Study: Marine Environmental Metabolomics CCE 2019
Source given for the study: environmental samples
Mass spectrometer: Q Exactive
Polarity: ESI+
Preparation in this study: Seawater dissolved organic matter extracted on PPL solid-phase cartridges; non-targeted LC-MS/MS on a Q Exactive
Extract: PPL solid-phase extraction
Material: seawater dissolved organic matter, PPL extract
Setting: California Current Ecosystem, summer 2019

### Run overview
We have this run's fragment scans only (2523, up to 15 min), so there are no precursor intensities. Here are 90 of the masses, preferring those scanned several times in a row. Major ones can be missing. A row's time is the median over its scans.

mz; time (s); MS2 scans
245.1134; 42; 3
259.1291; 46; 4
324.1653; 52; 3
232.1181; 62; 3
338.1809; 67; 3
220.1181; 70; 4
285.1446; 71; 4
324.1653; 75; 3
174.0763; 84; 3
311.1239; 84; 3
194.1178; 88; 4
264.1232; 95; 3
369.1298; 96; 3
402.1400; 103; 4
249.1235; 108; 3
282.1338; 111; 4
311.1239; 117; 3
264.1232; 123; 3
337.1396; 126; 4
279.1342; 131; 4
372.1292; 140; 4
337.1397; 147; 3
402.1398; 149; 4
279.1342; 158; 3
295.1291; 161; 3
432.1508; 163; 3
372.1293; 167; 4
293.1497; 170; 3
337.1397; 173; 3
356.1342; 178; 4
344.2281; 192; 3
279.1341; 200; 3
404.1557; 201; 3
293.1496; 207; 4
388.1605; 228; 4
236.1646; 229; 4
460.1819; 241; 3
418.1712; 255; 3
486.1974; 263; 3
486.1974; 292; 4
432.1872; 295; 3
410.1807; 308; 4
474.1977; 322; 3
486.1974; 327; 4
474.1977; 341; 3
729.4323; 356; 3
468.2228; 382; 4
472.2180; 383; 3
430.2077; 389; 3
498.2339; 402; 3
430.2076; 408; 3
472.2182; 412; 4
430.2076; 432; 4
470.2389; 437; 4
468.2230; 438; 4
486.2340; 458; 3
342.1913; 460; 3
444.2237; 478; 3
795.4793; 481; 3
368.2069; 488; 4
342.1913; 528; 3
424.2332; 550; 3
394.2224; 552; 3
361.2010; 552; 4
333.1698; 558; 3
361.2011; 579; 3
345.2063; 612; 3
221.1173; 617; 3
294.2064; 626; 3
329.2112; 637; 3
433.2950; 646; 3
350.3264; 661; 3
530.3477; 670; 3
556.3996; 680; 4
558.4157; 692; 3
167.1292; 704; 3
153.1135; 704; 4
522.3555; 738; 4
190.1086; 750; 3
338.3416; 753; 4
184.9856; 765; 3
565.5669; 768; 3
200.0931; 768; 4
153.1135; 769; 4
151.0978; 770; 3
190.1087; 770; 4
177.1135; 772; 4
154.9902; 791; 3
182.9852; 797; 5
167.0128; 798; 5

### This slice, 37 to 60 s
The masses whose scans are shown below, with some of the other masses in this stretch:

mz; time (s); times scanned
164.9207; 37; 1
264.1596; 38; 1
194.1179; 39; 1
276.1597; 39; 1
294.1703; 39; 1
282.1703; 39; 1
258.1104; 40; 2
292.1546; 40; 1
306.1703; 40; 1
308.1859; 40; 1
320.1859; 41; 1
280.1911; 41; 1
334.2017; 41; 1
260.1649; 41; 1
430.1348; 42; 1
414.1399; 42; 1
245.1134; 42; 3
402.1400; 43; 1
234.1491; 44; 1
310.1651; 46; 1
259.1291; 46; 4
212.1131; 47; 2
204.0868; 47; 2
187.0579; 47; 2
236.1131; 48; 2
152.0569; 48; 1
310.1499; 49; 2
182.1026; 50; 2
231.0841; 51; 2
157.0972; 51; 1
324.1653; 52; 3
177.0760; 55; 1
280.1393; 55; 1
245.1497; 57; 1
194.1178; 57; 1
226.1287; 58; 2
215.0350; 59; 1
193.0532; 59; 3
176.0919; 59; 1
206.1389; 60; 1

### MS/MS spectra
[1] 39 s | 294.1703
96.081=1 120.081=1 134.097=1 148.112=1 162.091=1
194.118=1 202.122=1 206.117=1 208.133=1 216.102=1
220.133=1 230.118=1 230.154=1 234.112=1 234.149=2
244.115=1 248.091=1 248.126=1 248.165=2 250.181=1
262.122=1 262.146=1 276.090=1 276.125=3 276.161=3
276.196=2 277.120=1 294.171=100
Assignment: Composition C16H24NO4+; not identified further. This scan alone may not settle the call.
Peaks:
  96.081: C6H10N+
  120.081: C8H10N+
  134.097: C9H12N+
  148.112: C10H14N+
  162.091: C10H12NO+
  194.118: C11H16NO2+
  202.122: C13H16NO+ (loss of C3H8O3)
  208.133: C12H18NO2+ (loss of C4H6O2)
  216.102: C13H14NO2+
  220.133: C13H18NO2+ (loss of C3H6O2)
  230.118: C14H16NO2+
  230.154: C15H20NO+ (loss of CH2O2 + H2O)
  234.149: C14H20NO2+ (loss of C2H4O2)
  248.165: C15H22NO2+ (loss of CH2O2)
  250.181: C15H24NO2+ (loss of CO2)
  262.146: C15H20NO3+ (loss of CH4O)
  276.161: C16H22NO3+ (loss of H2O)
  294.171: precursor

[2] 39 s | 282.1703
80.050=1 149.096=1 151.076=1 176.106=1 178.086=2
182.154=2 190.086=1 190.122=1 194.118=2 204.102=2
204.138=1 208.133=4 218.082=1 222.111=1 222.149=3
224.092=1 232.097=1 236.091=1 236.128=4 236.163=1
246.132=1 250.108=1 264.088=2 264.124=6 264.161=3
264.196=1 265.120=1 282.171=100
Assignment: C15H24NO4+; most likely C15H23NO4 as [M+H]+. No structure assigned.

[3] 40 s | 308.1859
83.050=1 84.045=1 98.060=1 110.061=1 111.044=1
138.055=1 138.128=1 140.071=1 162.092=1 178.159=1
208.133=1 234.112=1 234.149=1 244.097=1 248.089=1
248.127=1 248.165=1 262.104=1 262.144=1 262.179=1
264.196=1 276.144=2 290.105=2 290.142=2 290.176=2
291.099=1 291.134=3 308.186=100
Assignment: Tentative composition C17H26NO4+.
Peaks:
  83.050: C5H7O+
  84.045: C4H6NO+
  98.060: C5H8NO+
  110.061: C6H8NO+
  111.044: C6H7O2+
  138.055: C7H8NO2+
  138.128: C9H16N+
  140.071: C7H10NO2+
  162.092: C10H12NO+
  178.159: C12H20N+
  234.149: C14H20NO2+ (loss of C3H6O2)
  248.165: C15H22NO2+ (loss of C2H4O2)
  262.144: C15H20NO3+ (loss of C2H6O)
  264.196: C16H26NO2+ (loss of CO2)
  290.176: C17H24NO3+ (loss of H2O)
  308.186: precursor

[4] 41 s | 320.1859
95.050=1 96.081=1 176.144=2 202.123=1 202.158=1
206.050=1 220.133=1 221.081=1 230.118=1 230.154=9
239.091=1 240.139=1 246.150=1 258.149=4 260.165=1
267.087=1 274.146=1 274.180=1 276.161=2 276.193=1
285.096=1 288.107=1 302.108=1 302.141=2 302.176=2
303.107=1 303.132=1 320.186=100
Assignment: Tentative composition C18H26NO4+.
Peaks:
  95.050: C6H7O+
  96.081: C6H10N+
  176.144: C12H18N+
  202.123: C13H16NO+
  220.133: C13H18NO2+
  221.081: C12H13O4+ (loss of C6H13N)
  230.118: C14H16NO2+ (loss of C4H10O2)
  230.154: C15H20NO+ (loss of C3H6O3)
  240.139: C16H18NO+
  246.150: C15H20NO2+ (loss of C3H6O2)
  258.149: C16H20NO2+ (loss of C2H6O2)
  260.165: C16H22NO2+ (loss of C2H4O2)
  276.161: C16H22NO3+ (loss of C2H4O)
  302.176: C18H24NO3+ (loss of H2O)
  320.186: precursor

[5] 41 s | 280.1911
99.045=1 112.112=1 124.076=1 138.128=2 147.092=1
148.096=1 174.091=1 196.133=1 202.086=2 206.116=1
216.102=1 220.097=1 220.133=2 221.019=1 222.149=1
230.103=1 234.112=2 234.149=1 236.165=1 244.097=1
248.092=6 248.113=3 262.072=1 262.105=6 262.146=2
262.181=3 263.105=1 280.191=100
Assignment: Tentative composition C16H26NO3+. Another ion of the same compound would help confirm this.

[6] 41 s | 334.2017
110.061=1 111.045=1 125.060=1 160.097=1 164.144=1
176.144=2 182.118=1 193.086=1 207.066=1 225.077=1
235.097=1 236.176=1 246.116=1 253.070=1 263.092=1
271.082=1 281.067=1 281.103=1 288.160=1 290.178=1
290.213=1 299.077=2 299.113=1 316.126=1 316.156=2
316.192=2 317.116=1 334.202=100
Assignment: Tentative composition C19H28NO4+.
Peaks:
  110.061: C6H8NO+
  111.045: C6H7O2+
  125.060: C7H9O2+
  160.097: C7H14NO3+
  164.144: C11H18N+
  176.144: C12H18N+
  182.118: C10H16NO2+
  207.066: C11H11O4+
  235.097: C13H15O4+ (loss of C6H13N)
  288.160: C17H22NO3+ (loss of C2H6O)
  290.213: C18H28NO2+ (loss of CO2)
  316.192: C19H26NO3+ (loss of H2O)
  334.202: precursor

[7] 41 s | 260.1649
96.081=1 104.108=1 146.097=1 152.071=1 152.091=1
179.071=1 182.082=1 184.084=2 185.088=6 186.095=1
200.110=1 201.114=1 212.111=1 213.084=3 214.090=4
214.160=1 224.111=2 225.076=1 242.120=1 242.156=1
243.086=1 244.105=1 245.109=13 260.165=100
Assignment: By mass alone: 146.097 C10H12N+, 104.108 C5H14NO+, 96.081 C6H10N+. No formula scored well. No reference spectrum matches.

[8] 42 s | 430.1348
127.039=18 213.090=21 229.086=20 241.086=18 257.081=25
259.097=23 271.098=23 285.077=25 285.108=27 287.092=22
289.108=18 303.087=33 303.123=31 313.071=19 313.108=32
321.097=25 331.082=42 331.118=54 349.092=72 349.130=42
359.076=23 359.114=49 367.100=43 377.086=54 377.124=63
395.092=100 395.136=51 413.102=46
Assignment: C18H24NO11+; most likely C18H20O11 as [M+NH4]+. No structure assigned.
Peaks:
  127.039: C6H7O3+
  229.086: C14H13O3+
  241.086: C15H13O3+
  257.081: C15H13O4+
  259.097: C15H15O4+
  271.098: C16H15O4+
  285.077: C16H13O5+
  287.092: C16H15O5+
  289.108: C16H17O5+
  303.087: C16H15O6+
  303.123: C17H19O5+
  313.071: C17H13O6+
  321.097: C16H17O7+
  331.082: C17H15O7+
  349.092: C17H17O8+

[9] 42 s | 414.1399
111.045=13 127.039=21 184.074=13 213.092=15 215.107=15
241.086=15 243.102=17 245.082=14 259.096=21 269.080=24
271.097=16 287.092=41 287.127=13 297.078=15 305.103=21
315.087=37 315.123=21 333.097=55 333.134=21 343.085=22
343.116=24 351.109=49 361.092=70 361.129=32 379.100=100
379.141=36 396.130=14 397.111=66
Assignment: C18H24NO10+; most likely C18H20O10 as [M+NH4]+. No structure assigned.
Peaks:
  111.045: C6H7O2+
  127.039: C6H7O3+
  213.092: C14H13O2+
  215.107: C14H15O2+
  241.086: C15H13O3+
  243.102: C15H15O3+
  245.082: C14H13O4+
  271.097: C16H15O4+
  287.092: C16H15O5+
  297.078: C17H13O5+
  305.103: C16H17O6+
  315.087: C17H15O6+
  333.097: C17H17O7+
  351.109: C17H19O8+ (loss of CH5NO2)
  361.092: C18H17O8+ (loss of 2 H2O + NH3)
  396.130: C18H22NO9+ (loss of H2O)

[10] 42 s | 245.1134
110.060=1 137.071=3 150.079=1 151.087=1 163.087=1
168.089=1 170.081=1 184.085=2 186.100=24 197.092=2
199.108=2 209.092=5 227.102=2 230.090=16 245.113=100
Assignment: Likely Palythine, COC1=C(NCC(=O)O)CC(O)(CO)CC1=N (C10H16N2O5, [M+H]+).
Peaks:
  137.071: C7H9N2O+
  151.087: C8H11N2O+ (loss of C2H6O4)
  197.092: C9H13N2O3+ (loss of CH4O2)
  199.108: C9H15N2O3+ (loss of CH2O2)
  209.092: C10H13N2O3+ (loss of 2 H2O)
  230.090: C9H14N2O5+•
  245.113: precursor
Possible structures for C10H16N2O5 [M+H]+ (probability):
  Palythine, COC1=C(NCC(=O)O)CC(O)(CO)CC1=N, p=0.79
  other, p=0.21

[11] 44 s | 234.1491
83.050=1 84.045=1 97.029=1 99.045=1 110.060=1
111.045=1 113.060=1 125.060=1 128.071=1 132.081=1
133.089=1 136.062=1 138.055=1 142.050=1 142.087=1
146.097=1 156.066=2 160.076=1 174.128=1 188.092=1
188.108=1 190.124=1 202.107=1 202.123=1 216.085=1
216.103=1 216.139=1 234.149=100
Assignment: Tentative composition C14H20NO2+.
Peaks:
  83.050: C5H7O+
  84.045: C4H6NO+
  97.029: C5H5O2+
  99.045: C5H7O2+
  110.060: C6H8NO+
  111.045: C6H7O2+
  113.060: C6H9O2+
  125.060: C7H9O2+
  128.071: C6H10NO2+
  132.081: C9H10N+
  138.055: C7H8NO2+ (loss of C7H12)
  142.087: C7H12NO2+ (loss of C7H8)
  146.097: C10H12N+ (loss of C4H8O2)
  160.076: C10H10NO+ (loss of C4H10O)
  174.128: C12H16N+ (loss of C2H4O2)
  188.108: C12H14NO+ (loss of C2H6O)
  190.124: C12H16NO+ (loss of C2H4O)
  202.123: C13H16NO+ (loss of CH4O)
  216.139: C14H18NO+ (loss of H2O)
  234.149: precursor

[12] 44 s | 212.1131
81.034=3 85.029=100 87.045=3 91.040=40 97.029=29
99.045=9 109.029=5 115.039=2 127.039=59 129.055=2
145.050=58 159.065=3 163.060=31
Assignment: Tentatively Methyl beta-galactoside, COC1OC(CO)C(O)C(O)C1O or a related isomer (C7H14O6, [M+NH4]+). Class: Organooxygen compounds.
Peaks:
  85.029: C4H5O2+
  91.040: C3H7O3+
  97.029: C5H5O2+
  99.045: C5H7O2+
  109.029: C6H5O2+
  127.039: C6H7O3+
  145.050: C6H9O4+
  163.060: C6H11O5+

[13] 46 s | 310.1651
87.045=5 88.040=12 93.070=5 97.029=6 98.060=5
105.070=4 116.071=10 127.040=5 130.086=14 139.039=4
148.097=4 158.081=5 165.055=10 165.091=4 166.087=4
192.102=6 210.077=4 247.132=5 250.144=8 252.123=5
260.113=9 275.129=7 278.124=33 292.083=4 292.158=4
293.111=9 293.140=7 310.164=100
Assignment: Precursor loses NH3 to 293.140, H2O + NH3 to 275.129, C2H4O2 to 250.144. By mass alone: 158.081 C7H12NO3+, 148.097 C6H14NO3+, 127.040 C6H7O3+, 116.071 C5H10NO2+, 105.070 C8H9+, 98.060 C5H8NO+, 97.029 C5H5O2+, 93.070 C7H9+, 88.040 C3H6NO2+, 87.045 C4H7O2+. No formula scored well. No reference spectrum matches.

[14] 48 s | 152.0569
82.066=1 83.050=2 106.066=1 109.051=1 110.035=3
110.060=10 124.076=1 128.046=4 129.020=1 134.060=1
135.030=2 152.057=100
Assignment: Composition C5H6N5O+; not identified further.

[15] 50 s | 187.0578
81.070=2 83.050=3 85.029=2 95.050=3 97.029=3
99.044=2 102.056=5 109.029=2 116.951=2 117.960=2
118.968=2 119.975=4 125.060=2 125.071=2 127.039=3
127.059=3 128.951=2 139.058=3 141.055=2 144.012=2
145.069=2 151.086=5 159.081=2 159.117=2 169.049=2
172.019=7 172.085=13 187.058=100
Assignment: Tentative composition C6H12NaO5+. This scan alone may not settle the call.

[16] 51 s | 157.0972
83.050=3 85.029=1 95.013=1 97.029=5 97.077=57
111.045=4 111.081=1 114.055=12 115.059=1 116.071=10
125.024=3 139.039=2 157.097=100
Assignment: Composition C7H13N2O2+; not identified further.
Peaks:
  83.050: C5H7O+ (loss of C2H6N2O)
  97.029: C5H5O2+ (loss of C2H8N2)
  97.077: C5H9N2+ (loss of C2H4O2)
  111.045: C6H7O2+ (loss of CH6N2)
  114.055: C5H8NO2+ (loss of C2H5N)
  116.071: C5H10NO2+ (loss of C2H3N)
  157.097: precursor

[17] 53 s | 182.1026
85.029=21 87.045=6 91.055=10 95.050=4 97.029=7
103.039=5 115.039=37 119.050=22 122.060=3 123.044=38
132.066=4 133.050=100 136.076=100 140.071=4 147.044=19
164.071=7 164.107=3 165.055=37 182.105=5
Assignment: C6H16NO5+; most likely C6H12O5 as [M+NH4]+. No structure assigned. Some main peaks are unassigned, so the spectrum may be mixed.

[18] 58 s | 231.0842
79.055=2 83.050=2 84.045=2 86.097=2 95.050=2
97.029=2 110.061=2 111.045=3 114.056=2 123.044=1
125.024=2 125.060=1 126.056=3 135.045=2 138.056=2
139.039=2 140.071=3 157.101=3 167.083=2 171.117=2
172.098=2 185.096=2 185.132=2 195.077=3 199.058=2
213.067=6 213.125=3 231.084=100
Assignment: Precursor loses CH4O to 199.058. By mass alone: 138.056 C7H8NO2+, 126.056 C6H8NO2+, 114.056 C5H8NO2+, 110.061 C6H8NO+, 95.050 C6H7O+, 79.055 C6H7+. No formula scored well. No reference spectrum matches.

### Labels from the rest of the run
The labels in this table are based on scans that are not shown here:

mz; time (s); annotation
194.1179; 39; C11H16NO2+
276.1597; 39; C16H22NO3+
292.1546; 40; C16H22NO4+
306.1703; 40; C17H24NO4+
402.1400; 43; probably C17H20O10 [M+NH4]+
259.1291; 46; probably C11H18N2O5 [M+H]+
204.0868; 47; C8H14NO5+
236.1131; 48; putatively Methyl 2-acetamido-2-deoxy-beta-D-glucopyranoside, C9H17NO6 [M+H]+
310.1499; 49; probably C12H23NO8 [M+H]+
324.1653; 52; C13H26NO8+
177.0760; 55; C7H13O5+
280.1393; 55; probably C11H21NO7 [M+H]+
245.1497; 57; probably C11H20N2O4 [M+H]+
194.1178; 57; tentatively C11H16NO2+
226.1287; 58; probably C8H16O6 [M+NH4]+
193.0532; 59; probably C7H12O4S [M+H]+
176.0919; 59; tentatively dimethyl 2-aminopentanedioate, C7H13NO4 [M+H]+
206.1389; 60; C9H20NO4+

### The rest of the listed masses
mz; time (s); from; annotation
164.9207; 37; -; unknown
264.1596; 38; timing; probably [M+H-H2O]+ of the molecule that gives 282.1703 (C15H23NO4)
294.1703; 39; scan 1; probably C16H24NO4+
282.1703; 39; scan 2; probably C15H23NO4 [M+H]+
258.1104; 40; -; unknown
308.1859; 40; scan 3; tentatively C17H26NO4+
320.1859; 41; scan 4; tentatively C18H26NO4+
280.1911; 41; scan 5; tentatively C16H26NO3+
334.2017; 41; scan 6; tentatively C19H28NO4+
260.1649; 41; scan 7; unknown
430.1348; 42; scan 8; probably C18H20O11 [M+NH4]+
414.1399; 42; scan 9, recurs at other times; probably C18H20O10 [M+NH4]+ (perhaps background, or a peak's tail)
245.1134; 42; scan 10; likely Palythine, C10H16N2O5 [M+H]+
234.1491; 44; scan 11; tentatively C14H20NO2+
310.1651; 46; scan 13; unknown
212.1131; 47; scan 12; tentatively Methyl beta-galactoside or an isomer, C7H14O6 [M+NH4]+
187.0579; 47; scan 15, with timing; probably [M+Na]+ of the molecule that gives 182.1026 (C6H12O5)
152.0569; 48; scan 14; probably C5H6N5O+
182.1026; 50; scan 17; probably C6H12O5 [M+NH4]+ (the spectrum may be mixed)
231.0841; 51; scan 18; unknown
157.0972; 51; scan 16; C7H13N2O2+
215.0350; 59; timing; probably [M+Na]+ of the molecule that gives 193.0532 (C7H12O4S)

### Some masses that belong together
- At 39 s, 2 masses probably come from one molecule, C15H23NO4: 282.1703 [M+H]+ and 264.1596 [M+H-H2O]+.
- At 50 s, 2 masses probably come from one molecule, C6H12O5: 182.1026 [M+NH4]+ and 187.0579 [M+Na]+.
- At 59 s, 2 masses probably come from one molecule, C7H12O4S: 193.0532 [M+H]+ and 215.0350 [M+Na]+.